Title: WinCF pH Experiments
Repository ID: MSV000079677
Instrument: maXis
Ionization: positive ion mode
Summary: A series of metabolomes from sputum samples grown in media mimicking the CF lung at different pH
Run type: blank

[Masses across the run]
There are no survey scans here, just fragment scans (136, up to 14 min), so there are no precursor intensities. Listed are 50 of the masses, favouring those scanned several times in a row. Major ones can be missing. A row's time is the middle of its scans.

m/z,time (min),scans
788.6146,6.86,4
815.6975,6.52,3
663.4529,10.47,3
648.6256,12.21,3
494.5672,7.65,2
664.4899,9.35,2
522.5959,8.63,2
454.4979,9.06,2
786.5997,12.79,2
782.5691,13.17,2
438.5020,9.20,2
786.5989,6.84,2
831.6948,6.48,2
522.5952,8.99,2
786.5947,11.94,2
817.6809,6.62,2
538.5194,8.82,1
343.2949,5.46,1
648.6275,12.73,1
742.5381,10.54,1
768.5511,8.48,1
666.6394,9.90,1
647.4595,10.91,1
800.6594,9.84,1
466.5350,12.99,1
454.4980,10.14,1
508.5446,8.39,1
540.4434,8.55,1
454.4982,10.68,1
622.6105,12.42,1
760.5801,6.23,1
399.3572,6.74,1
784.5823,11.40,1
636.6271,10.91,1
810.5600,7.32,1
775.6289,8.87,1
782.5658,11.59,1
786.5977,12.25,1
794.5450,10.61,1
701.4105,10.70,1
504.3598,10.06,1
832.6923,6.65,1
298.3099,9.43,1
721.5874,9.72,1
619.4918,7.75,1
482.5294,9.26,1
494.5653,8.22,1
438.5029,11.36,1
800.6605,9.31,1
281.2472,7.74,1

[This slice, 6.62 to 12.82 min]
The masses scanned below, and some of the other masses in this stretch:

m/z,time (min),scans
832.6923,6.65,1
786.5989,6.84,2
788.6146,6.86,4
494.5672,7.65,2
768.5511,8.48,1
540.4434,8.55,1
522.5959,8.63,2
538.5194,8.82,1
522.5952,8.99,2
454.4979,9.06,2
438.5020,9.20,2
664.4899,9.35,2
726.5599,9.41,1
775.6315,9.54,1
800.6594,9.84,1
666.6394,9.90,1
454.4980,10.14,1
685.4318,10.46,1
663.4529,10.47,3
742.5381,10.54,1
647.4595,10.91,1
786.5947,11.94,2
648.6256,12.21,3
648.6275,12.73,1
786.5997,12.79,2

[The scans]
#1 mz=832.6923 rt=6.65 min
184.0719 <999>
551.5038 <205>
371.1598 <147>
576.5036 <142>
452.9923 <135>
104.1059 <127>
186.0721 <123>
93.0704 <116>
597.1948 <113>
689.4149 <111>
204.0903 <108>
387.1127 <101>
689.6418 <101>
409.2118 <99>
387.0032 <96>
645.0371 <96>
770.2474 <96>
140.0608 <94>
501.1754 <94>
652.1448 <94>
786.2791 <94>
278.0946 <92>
Tentative composition C47H96N2O7P+.

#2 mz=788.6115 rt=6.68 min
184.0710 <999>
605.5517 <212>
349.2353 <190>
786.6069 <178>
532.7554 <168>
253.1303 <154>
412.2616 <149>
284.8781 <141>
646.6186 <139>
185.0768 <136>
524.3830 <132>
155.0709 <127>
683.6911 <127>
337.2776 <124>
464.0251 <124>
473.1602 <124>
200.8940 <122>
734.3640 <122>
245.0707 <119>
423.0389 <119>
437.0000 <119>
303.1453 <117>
Tentative composition C44H87NO8P+. A better scan would help confirm this.

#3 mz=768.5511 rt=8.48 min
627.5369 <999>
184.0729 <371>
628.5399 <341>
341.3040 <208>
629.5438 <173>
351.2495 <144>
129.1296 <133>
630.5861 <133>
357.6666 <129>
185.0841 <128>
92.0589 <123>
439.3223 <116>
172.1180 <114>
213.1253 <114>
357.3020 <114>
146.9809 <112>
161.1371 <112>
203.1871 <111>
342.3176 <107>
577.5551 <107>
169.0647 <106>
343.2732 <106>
Tentative composition C43H79NO8P+. (p = 0.89).
Annotated peaks:
627.5369 = C41H71O4+
577.5551 = C38H73O3+
439.3223 = C25H46NO3P+•
357.3020 = C24H39NO+•
341.3040 = C21H41O3+
213.1253 = C8H22O4P+
185.0841 = C12H11NO+•
169.0647 = C12H9O+

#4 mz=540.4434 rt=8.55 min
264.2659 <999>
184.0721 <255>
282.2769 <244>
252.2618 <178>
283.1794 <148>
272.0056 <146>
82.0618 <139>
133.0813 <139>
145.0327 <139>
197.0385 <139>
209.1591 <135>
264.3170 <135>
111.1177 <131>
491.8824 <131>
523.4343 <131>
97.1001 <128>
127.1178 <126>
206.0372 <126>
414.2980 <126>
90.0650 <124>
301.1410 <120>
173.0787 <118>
Tentative composition C28H62NO8+. A better scan would help confirm this.

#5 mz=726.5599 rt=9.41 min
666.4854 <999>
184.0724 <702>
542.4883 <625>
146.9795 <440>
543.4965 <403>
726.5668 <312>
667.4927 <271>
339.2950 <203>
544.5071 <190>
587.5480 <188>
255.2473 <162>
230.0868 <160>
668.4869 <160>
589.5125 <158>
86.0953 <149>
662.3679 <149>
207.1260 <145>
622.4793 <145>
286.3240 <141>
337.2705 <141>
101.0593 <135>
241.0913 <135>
By mass alone: 86.0953 C5H12N+. No formula scored well. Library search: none.

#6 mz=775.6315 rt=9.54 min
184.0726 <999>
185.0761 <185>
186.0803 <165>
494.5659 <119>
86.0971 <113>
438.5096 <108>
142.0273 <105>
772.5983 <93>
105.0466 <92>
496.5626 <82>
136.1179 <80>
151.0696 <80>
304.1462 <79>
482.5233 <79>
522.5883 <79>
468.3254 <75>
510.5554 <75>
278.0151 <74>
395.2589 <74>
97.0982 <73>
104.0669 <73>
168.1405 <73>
Tentative composition C43H88N2O7P+.
Annotated peaks:
494.5659 = C34H72N+
86.0971 = C5H12N+

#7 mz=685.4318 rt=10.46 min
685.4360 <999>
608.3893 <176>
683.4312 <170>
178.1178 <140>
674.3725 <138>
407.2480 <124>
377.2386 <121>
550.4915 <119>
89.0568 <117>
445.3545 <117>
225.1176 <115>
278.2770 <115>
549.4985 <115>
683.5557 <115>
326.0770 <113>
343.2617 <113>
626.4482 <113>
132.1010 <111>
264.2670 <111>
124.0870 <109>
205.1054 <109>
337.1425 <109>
Tentative composition C42H63NaO4P+. Another ion of the same compound would help confirm this.

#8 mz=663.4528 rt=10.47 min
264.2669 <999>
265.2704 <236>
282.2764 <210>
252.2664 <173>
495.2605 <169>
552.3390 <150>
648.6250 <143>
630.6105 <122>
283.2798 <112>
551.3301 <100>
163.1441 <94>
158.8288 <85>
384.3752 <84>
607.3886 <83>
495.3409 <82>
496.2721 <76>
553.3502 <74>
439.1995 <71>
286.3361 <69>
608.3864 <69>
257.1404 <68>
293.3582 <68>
Ion formula C42H64O4P+; adduct and structure open. A better scan would help confirm this. Much of the strong signal is not assigned to this ion.

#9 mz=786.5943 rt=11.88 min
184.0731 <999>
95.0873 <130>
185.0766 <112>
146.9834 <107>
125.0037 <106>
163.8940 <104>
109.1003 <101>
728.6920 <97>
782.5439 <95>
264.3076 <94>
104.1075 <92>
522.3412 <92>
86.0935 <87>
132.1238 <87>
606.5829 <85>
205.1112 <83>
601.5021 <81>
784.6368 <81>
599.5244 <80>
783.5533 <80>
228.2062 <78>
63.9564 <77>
By mass alone: 109.1003 C8H13+, 104.1075 C5H14NO+. No formula scored well. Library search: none.

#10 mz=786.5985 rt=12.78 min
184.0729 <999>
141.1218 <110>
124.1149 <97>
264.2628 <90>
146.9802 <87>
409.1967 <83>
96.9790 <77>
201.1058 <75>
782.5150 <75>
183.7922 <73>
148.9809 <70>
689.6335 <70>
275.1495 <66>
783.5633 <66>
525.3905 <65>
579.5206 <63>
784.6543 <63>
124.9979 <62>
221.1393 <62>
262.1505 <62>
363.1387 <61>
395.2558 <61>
Tentative composition C44H85NO8P+. (p = 0.74).
Annotated peaks:
525.3905 = C27H58O7P+

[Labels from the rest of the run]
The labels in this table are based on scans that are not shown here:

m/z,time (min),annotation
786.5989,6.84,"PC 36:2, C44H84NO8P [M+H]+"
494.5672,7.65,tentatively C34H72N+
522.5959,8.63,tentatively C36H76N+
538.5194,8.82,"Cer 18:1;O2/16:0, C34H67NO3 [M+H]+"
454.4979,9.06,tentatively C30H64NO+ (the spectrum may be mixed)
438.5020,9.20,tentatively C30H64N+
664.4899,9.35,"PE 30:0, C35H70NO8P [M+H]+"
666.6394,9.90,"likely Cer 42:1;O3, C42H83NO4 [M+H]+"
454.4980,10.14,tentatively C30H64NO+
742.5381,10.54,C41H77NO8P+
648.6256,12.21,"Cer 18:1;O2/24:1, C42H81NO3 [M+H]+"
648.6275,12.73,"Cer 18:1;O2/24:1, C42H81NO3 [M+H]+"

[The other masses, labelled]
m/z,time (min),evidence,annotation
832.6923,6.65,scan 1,perhaps an isotope peak of C47H96N2O7P+
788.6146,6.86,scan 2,tentatively C44H87NO8P+
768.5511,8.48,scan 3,tentatively C43H79NO8P+
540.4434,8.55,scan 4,tentatively C28H62NO8+
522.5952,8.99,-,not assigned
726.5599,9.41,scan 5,not assigned
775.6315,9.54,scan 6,tentatively C43H88N2O7P+
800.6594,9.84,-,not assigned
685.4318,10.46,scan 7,tentatively C42H63NaO4P+
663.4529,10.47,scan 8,probably C42H64O4P+ (the spectrum may be mixed)
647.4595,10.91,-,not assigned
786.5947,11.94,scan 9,not assigned
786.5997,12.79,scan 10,tentatively C44H85NO8P+